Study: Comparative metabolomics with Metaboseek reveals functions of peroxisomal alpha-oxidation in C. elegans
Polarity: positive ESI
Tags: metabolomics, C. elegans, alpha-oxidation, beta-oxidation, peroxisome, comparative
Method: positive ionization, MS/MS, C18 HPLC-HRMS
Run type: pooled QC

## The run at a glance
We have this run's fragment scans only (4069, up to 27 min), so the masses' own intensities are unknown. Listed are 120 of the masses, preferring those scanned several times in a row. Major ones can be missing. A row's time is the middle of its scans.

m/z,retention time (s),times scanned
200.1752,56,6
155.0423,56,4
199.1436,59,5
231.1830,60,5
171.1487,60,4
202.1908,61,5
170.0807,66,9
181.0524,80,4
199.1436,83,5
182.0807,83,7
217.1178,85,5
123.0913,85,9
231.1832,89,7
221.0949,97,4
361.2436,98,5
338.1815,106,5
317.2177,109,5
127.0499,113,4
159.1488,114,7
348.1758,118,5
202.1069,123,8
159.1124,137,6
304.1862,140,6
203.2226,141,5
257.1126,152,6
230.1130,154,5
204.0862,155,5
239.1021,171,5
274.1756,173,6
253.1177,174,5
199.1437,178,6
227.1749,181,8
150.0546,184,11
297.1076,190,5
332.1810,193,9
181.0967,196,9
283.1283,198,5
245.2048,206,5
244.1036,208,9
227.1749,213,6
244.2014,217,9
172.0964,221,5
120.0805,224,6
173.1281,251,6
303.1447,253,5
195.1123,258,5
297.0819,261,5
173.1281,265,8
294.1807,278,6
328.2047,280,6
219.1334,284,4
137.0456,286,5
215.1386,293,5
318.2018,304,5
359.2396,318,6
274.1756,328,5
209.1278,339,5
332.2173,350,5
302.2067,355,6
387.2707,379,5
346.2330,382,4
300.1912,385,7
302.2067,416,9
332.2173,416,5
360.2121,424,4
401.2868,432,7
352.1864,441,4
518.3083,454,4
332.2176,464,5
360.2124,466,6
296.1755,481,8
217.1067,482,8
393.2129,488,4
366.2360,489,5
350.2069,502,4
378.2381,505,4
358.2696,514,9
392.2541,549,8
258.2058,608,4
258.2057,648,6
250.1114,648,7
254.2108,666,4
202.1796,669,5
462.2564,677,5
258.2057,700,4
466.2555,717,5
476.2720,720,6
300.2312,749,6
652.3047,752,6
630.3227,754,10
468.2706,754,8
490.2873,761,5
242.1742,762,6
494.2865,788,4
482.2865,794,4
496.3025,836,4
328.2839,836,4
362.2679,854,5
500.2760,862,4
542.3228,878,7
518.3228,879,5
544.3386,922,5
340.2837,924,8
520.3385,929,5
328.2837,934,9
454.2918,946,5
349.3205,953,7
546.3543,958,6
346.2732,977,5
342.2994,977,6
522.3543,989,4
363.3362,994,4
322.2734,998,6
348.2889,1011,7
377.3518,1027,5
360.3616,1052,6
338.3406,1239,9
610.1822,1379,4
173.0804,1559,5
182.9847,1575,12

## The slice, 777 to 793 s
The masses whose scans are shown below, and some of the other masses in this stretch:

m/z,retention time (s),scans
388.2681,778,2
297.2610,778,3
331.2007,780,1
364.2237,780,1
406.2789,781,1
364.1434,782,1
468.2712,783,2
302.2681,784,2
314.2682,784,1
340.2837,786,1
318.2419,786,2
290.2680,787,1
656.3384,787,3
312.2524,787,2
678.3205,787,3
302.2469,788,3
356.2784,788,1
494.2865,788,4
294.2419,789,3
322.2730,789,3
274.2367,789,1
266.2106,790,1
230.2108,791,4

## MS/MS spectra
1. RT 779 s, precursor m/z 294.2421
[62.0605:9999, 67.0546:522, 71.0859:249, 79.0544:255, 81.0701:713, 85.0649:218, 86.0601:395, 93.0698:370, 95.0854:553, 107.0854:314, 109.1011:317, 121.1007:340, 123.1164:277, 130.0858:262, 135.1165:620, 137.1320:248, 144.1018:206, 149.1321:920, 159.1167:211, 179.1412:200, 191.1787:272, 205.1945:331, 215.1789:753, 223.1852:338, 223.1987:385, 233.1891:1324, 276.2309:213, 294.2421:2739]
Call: NAE 16:3, C18H31NO2, [M+H]+; N-acylethanolamine by its class-specific fragments.
Peak formulas, by exact mass:
  m/z 62.0605 C2H8NO+
  m/z 67.0546 C5H7+
  m/z 81.0701 C6H9+
  m/z 95.0854 C7H11+
  m/z 135.1165 C10H15+
  m/z 149.1321 C11H17+
  m/z 215.1789 C16H23+
  m/z 233.1891 C16H25O+
  m/z 294.2421 C18H32NO2+ (precursor)

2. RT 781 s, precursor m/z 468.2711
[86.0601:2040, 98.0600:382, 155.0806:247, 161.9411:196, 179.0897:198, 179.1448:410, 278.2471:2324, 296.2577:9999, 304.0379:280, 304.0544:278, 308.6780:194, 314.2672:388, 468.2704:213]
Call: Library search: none. Formula candidates: C21H43NO8P+ 0.63. Top candidate: [M+H]+ of C21H42NO8P. Under C21H43NO8P+: assigned ions: 296.2577 C18H34NO2+, 278.2471 C18H32NO+, 86.0601 C4H8NO+.

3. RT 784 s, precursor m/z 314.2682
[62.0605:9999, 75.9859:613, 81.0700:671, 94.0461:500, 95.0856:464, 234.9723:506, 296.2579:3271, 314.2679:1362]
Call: Ion C18H36NO3+, likely [M+H]+ of C18H35NO3; structure open. Estimated probability 0.98. Likely class: Organonitrogen compounds.
Peak formulas, by exact mass:
  m/z 62.0605 C2H8NO+
  m/z 81.0700 C6H9+
  m/z 95.0856 C7H11+
  m/z 296.2579 C18H34NO2+
  m/z 314.2679 C18H36NO3+ (precursor)

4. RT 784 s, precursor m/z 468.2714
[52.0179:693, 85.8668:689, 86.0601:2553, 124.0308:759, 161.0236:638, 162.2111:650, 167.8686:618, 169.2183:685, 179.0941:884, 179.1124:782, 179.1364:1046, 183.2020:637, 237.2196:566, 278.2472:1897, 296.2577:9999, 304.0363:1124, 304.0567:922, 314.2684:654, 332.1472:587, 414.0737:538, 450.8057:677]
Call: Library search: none. Formula candidates: C21H43NO8P+ 0.36. Small ions: 86.0601 C4H8NO+, 52.0179 C3H2N+.

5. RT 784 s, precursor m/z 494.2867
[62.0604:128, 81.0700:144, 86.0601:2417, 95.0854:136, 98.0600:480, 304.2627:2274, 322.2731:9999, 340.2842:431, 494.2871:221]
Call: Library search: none. Formula candidates: C23H45NO8P+ 0.70. Top candidate: [M+H]+ of C23H44NO8P. Under C23H45NO8P+: fragments: 340.2842 C20H38NO3+, 322.2731 C20H36NO2+, 304.2627 C20H34NO+, 98.0600 C5H8NO+, 86.0601 C4H8NO+.

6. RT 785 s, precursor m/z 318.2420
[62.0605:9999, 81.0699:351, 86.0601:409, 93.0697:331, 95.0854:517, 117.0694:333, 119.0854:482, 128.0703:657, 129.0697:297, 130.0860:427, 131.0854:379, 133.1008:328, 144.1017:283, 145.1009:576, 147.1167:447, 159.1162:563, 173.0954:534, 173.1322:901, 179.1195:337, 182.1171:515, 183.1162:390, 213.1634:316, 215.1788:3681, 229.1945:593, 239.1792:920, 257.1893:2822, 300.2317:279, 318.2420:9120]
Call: Lipid: NAE 18:5 (C20H31NO2, [M+H]+).
Peak formulas, by exact mass:
  m/z 62.0605 C2H8NO+
  m/z 86.0601 C4H8NO+
  m/z 95.0854 C7H11+
  m/z 119.0854 C9H11+
  m/z 128.0703 C6H10NO2+
  m/z 130.0860 C6H12NO2+
  m/z 145.1009 C11H13+
  m/z 147.1167 C11H15+
  m/z 159.1162 C12H15+
  m/z 173.0954 C12H13O+
  m/z 173.1322 C13H17+
  m/z 182.1171 C10H16NO2+
  m/z 215.1788 C16H23+
  m/z 229.1945 C17H25+
  m/z 239.1792 C18H23+
  m/z 257.1893 C18H25O+
  m/z 318.2420 C20H32NO2+ (precursor)

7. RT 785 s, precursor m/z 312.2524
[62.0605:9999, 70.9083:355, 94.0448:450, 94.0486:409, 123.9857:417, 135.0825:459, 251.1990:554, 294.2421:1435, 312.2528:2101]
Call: A weak lead: NAE 16:2;O, C18H33NO3, [M+H]+. Estimated probability 0.84.
Peak formulas, by exact mass:
  m/z 62.0605 C2H8NO+
  m/z 294.2421 C18H32NO2+
  m/z 312.2528 C18H34NO3+ (precursor)

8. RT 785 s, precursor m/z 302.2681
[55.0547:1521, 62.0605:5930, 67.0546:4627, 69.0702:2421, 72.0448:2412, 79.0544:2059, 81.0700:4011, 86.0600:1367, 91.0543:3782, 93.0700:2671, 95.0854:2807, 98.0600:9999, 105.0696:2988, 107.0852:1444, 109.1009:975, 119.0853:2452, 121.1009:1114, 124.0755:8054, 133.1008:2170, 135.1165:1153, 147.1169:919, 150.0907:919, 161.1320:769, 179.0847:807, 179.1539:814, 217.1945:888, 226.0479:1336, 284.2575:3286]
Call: Tentative composition C17H36NO3+. Estimated probability 0.59.
Peak formulas, by exact mass:
  m/z 55.0547 C4H7+
  m/z 62.0605 C2H8NO+
  m/z 67.0546 C5H7+
  m/z 69.0702 C5H9+
  m/z 72.0448 C3H6NO+
  m/z 79.0544 C6H7+
  m/z 81.0700 C6H9+
  m/z 86.0600 C4H8NO+
  m/z 91.0543 C7H7+
  m/z 93.0700 C7H9+
  m/z 95.0854 C7H11+
  m/z 98.0600 C5H8NO+
  m/z 105.0696 C8H9+
  m/z 107.0852 C8H11+
  m/z 109.1009 C8H13+
  m/z 119.0853 C9H11+
  m/z 121.1009 C9H13+
  m/z 124.0755 C7H10NO+
  m/z 133.1008 C10H13+
  m/z 135.1165 C10H15+
  m/z 147.1169 C11H15+
  m/z 161.1320 C12H17+
  m/z 217.1945 C16H25+
  m/z 284.2575 C17H34NO2+

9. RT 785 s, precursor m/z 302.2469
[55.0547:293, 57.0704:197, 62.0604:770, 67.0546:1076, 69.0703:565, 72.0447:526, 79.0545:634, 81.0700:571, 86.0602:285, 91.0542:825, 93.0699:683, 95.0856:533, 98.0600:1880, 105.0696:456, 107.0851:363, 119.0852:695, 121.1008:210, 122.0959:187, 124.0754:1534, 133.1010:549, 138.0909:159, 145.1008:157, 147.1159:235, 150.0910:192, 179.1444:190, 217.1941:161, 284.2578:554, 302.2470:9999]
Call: Ion formula C20H32NO+; adduct and structure open. Estimated probability 0.98.
Peak formulas, by exact mass:
  m/z 55.0547 C4H7+
  m/z 57.0704 C4H9+
  m/z 62.0604 C2H8NO+
  m/z 67.0546 C5H7+
  m/z 69.0703 C5H9+
  m/z 72.0447 C3H6NO+
  m/z 79.0545 C6H7+
  m/z 81.0700 C6H9+
  m/z 86.0602 C4H8NO+
  m/z 91.0542 C7H7+
  m/z 93.0699 C7H9+
  m/z 95.0856 C7H11+
  m/z 98.0600 C5H8NO+
  m/z 105.0696 C8H9+
  m/z 107.0851 C8H11+
  m/z 119.0852 C9H11+
  m/z 121.1008 C9H13+
  m/z 122.0959 C8H12N+
  m/z 124.0754 C7H10NO+
  m/z 133.1010 C10H13+
  m/z 138.0909 C8H12NO+
  m/z 145.1008 C11H13+
  m/z 147.1159 C11H15+
  m/z 150.0910 C9H12NO+
  m/z 217.1941 C16H25+
  m/z 302.2470 C20H32NO+ (precursor)

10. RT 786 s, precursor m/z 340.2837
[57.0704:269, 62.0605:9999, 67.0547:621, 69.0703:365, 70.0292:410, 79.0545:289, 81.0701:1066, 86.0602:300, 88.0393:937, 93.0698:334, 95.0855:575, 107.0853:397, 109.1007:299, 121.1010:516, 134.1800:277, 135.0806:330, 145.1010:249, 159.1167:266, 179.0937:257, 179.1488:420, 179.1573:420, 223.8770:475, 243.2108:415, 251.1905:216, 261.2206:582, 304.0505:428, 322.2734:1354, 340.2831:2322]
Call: A weak lead: NAE 18:1;O2, C20H39NO4, [M+H-H2O]+. Estimated probability 0.60.
Peak formulas, by exact mass:
  m/z 62.0605 C2H8NO+
  m/z 67.0547 C5H7+
  m/z 70.0292 C3H4NO+
  m/z 81.0701 C6H9+
  m/z 88.0393 C3H6NO2+
  m/z 95.0855 C7H11+
  m/z 121.1010 C9H13+
  m/z 243.2108 C18H27+
  m/z 261.2206 C18H29O+
  m/z 322.2734 C20H36NO2+
  m/z 340.2831 C20H38NO3+ (precursor)

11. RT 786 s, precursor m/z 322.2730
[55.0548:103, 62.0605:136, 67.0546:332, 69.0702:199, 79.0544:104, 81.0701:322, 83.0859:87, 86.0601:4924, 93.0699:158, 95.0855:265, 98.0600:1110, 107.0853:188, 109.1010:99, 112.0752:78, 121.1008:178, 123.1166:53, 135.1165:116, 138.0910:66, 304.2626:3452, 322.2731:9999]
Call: Ion formula C20H36NO2+; adduct and structure open. Estimated probability 1.00.
Peak formulas, by exact mass:
  m/z 67.0546 C5H7+
  m/z 69.0702 C5H9+
  m/z 81.0701 C6H9+
  m/z 86.0601 C4H8NO+
  m/z 95.0855 C7H11+
  m/z 98.0600 C5H8NO+
  m/z 304.2626 C20H34NO+
  m/z 322.2731 C20H36NO2+ (precursor)

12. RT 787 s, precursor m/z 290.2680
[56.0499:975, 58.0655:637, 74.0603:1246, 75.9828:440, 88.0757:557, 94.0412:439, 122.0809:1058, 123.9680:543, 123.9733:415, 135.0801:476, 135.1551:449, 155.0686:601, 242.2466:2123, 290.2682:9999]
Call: Tentative composition C16H36NO3+. The call may need more than this one scan. Estimated probability 0.78.
Peak formulas, by exact mass:
  m/z 56.0499 C3H6N+
  m/z 58.0655 C3H8N+
  m/z 74.0603 C3H8NO+
  m/z 88.0757 C4H10NO+
  m/z 122.0809 C4H12NO3+
  m/z 242.2466 C15H32NO+
  m/z 290.2682 C16H36NO3+ (precursor)
Ranked candidates for C16H35NO3 [M+H]+:
  N,N-bis(2-hydroxyethyl)dodecan-1-amine oxide, CCCCCCCCCCCC[N+]([O-])(CCO)CCO (0.39)
  none of these (0.61)

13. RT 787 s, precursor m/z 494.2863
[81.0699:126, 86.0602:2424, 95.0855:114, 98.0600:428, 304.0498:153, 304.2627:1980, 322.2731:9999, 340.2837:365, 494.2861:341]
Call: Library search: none. Formula candidates: C23H45NO8P+ 0.54. Top candidate: [M+H]+ of C23H44NO8P. Under C23H45NO8P+: peaks explained: 322.2731 C20H36NO2+, 304.2627 C20H34NO+, 98.0600 C5H8NO+, 86.0602 C4H8NO+.

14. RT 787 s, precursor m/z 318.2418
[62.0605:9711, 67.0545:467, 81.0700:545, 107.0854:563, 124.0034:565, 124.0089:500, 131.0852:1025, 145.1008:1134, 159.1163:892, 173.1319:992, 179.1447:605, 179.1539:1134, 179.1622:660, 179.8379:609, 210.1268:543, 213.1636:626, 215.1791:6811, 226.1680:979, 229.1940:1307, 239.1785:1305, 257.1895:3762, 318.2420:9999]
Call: Fragments are those of a N-acylethanolamine. Mass fits NAE 18:5, C20H31NO2, as [M+H]+.
Peak formulas, by exact mass:
  m/z 62.0605 C2H8NO+
  m/z 67.0545 C5H7+
  m/z 81.0700 C6H9+
  m/z 107.0854 C8H11+
  m/z 131.0852 C10H11+
  m/z 145.1008 C11H13+
  m/z 159.1163 C12H15+
  m/z 173.1319 C13H17+
  m/z 213.1636 C16H21+
  m/z 215.1791 C16H23+
  m/z 229.1940 C17H25+
  m/z 239.1785 C18H23+
  m/z 257.1895 C18H25O+
  m/z 318.2420 C20H32NO2+ (precursor)

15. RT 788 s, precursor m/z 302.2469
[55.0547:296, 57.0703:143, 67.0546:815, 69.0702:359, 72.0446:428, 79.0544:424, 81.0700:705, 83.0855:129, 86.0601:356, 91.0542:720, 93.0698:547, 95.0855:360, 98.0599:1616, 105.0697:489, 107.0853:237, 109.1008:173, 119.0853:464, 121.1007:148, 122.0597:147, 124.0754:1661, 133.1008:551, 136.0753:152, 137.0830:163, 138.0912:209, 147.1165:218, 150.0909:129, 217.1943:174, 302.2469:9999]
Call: Ion formula C20H32NO+; adduct and structure open. Estimated probability 0.98.
Peak formulas, by exact mass:
  m/z 55.0547 C4H7+
  m/z 57.0703 C4H9+
  m/z 67.0546 C5H7+
  m/z 69.0702 C5H9+
  m/z 72.0446 C3H6NO+
  m/z 79.0544 C6H7+
  m/z 81.0700 C6H9+
  m/z 83.0855 C6H11+
  m/z 86.0601 C4H8NO+
  m/z 91.0542 C7H7+
  m/z 93.0698 C7H9+
  m/z 95.0855 C7H11+
  m/z 98.0599 C5H8NO+
  m/z 105.0697 C8H9+
  m/z 107.0853 C8H11+
  m/z 109.1008 C8H13+
  m/z 119.0853 C9H11+
  m/z 121.1007 C9H13+
  m/z 122.0597 C7H8NO+
  m/z 124.0754 C7H10NO+
  m/z 133.1008 C10H13+
  m/z 136.0753 C8H10NO+
  m/z 138.0912 C8H12NO+
  m/z 147.1165 C11H15+
  m/z 150.0909 C9H12NO+
  m/z 217.1943 C16H25+
  m/z 302.2469 C20H32NO+ (precursor)

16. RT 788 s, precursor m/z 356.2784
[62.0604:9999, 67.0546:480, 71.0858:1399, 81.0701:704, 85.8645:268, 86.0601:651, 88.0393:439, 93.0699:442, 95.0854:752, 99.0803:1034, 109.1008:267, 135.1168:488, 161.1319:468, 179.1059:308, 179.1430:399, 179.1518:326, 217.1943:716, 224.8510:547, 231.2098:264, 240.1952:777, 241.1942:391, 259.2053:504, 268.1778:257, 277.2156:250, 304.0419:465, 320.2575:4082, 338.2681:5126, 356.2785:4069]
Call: A weak lead: NAE 18:2;O2, C20H37NO4, [M+H]+. Estimated probability 0.75.
Peak formulas, by exact mass:
  m/z 62.0604 C2H8NO+
  m/z 67.0546 C5H7+
  m/z 71.0858 C5H11+
  m/z 81.0701 C6H9+
  m/z 86.0601 C4H8NO+
  m/z 88.0393 C3H6NO2+
  m/z 93.0699 C7H9+
  m/z 95.0854 C7H11+
  m/z 99.0803 C6H11O+
  m/z 135.1168 C10H15+
  m/z 161.1319 C12H17+
  m/z 240.1952 C14H26NO2+
  m/z 259.2053 C18H27O+
  m/z 320.2575 C20H34NO2+
  m/z 338.2681 C20H36NO3+
  m/z 356.2785 C20H38NO4+ (precursor)

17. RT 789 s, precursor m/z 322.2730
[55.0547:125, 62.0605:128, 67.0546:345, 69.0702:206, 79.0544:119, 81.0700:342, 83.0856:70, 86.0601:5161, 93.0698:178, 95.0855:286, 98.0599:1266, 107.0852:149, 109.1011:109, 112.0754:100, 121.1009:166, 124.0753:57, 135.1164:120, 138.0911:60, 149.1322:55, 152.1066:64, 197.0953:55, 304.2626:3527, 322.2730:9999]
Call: Ion formula C20H36NO2+; adduct and structure open. Estimated probability 1.00.
Peak formulas, by exact mass:
  m/z 67.0546 C5H7+
  m/z 81.0700 C6H9+
  m/z 86.0601 C4H8NO+
  m/z 95.0855 C7H11+
  m/z 98.0599 C5H8NO+
  m/z 304.2626 C20H34NO+
  m/z 322.2730 C20H36NO2+ (precursor)

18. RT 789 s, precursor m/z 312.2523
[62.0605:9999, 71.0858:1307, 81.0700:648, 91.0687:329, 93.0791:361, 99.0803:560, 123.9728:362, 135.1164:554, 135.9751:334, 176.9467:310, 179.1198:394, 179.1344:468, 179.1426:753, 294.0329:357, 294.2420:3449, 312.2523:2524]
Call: A weak lead: NAE 16:2;O, C18H33NO3, [M+H]+. Estimated probability 0.82.
Peak formulas, by exact mass:
  m/z 62.0605 C2H8NO+
  m/z 71.0858 C5H11+
  m/z 81.0700 C6H9+
  m/z 99.0803 C6H11O+
  m/z 135.1164 C10H15+
  m/z 179.1426 C12H19O+
  m/z 294.2420 C18H32NO2+
  m/z 312.2523 C18H34NO3+ (precursor)

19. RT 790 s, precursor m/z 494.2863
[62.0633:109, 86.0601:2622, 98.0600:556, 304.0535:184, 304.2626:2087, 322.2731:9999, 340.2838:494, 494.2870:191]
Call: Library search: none. Formula candidates: C23H45NO8P+ 0.62. Top candidate: [M+H]+ of C23H44NO8P. Under C23H45NO8P+: assigned ions: 340.2838 C20H38NO3+, 322.2731 C20H36NO2+, 304.2626 C20H34NO+, 98.0600 C5H8NO+, 86.0601 C4H8NO+.

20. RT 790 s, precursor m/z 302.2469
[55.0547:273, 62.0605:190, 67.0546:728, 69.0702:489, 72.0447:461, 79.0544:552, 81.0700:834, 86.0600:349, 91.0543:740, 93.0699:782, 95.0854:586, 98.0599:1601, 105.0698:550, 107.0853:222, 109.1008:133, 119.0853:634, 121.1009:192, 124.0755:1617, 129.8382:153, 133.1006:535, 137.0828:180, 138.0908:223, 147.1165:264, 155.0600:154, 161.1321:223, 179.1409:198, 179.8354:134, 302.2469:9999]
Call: Ion formula C20H32NO+; adduct and structure open. Estimated probability 0.98.
Peak formulas, by exact mass:
  m/z 55.0547 C4H7+
  m/z 62.0605 C2H8NO+
  m/z 67.0546 C5H7+
  m/z 69.0702 C5H9+
  m/z 72.0447 C3H6NO+
  m/z 79.0544 C6H7+
  m/z 81.0700 C6H9+
  m/z 86.0600 C4H8NO+
  m/z 91.0543 C7H7+
  m/z 93.0699 C7H9+
  m/z 95.0854 C7H11+
  m/z 98.0599 C5H8NO+
  m/z 105.0698 C8H9+
  m/z 107.0853 C8H11+
  m/z 109.1008 C8H13+
  m/z 119.0853 C9H11+
  m/z 121.1009 C9H13+
  m/z 124.0755 C7H10NO+
  m/z 133.1006 C10H13+
  m/z 137.0828 C8H11NO+•
  m/z 138.0908 C8H12NO+
  m/z 147.1165 C11H15+
  m/z 161.1321 C12H17+
  m/z 302.2469 C20H32NO+ (precursor)

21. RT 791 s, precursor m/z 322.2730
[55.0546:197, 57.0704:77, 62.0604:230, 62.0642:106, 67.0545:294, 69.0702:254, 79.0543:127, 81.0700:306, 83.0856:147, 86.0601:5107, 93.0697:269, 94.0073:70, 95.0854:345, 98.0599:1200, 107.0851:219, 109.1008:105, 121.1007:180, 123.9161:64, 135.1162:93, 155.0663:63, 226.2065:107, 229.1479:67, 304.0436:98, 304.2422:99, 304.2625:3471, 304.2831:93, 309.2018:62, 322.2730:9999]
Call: Ion formula C20H36NO2+; adduct and structure open. Estimated probability 1.00.
Peak formulas, by exact mass:
  m/z 62.0604 C2H8NO+
  m/z 67.0545 C5H7+
  m/z 69.0702 C5H9+
  m/z 81.0700 C6H9+
  m/z 86.0601 C4H8NO+
  m/z 93.0697 C7H9+
  m/z 95.0854 C7H11+
  m/z 98.0599 C5H8NO+
  m/z 107.0851 C8H11+
  m/z 304.2625 C20H34NO+
  m/z 322.2730 C20H36NO2+ (precursor)

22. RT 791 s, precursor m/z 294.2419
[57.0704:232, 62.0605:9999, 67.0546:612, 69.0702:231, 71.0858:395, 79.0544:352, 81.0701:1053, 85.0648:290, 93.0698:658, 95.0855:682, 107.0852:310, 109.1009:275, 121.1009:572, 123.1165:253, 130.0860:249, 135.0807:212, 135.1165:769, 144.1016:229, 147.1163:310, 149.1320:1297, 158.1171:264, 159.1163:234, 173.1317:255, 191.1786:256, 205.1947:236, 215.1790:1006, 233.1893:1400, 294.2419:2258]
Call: Fragments are those of a N-acylethanolamine. Mass fits NAE 16:3, C18H31NO2, as [M+H]+. Double-bond position and branching are not determined.
Peak formulas, by exact mass:
  m/z 62.0605 C2H8NO+
  m/z 67.0546 C5H7+
  m/z 81.0701 C6H9+
  m/z 93.0698 C7H9+
  m/z 95.0855 C7H11+
  m/z 121.1009 C9H13+
  m/z 135.1165 C10H15+
  m/z 149.1320 C11H17+
  m/z 215.1790 C16H23+
  m/z 233.1893 C16H25O+
  m/z 294.2419 C18H32NO2+ (precursor)

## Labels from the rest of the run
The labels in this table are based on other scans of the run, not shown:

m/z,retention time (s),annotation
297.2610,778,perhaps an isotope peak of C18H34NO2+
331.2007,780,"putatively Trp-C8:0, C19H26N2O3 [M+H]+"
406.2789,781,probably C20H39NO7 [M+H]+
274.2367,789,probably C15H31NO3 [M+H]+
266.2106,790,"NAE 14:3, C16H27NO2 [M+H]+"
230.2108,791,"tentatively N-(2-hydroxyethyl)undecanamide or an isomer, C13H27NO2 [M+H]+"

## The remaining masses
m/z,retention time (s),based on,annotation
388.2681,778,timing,probably [M+H-H2O]+ of the molecule that gives 406.2789 (C20H39NO7)
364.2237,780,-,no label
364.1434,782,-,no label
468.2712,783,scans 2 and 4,no label
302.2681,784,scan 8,tentatively C17H36NO3+
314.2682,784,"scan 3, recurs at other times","probably C18H35NO3 [M+H]+ (perhaps background, or a peak's tail)"
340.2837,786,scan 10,"tentatively NAE 18:1;O2, C20H39NO4 [M+H-H2O]+"
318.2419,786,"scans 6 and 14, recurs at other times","NAE 18:5, C20H31NO2 [M+H]+ (perhaps background, or a peak's tail)"
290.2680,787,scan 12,tentatively C16H36NO3+
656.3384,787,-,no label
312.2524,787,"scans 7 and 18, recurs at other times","tentatively NAE 16:2;O, C18H33NO3 [M+H]+ (perhaps background, or a peak's tail)"
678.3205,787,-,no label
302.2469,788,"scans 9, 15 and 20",C20H32NO+
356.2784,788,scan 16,"tentatively NAE 18:2;O2, C20H37NO4 [M+H]+"
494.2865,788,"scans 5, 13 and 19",no label
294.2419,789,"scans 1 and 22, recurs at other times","NAE 16:3, C18H31NO2 [M+H]+ (perhaps background, or a peak's tail)"
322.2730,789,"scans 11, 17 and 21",C20H36NO2+

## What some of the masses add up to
- At 781 s, 2 masses probably come from one molecule, C20H39NO7: 406.2789 [M+H]+ and 388.2681 [M+H-H2O]+.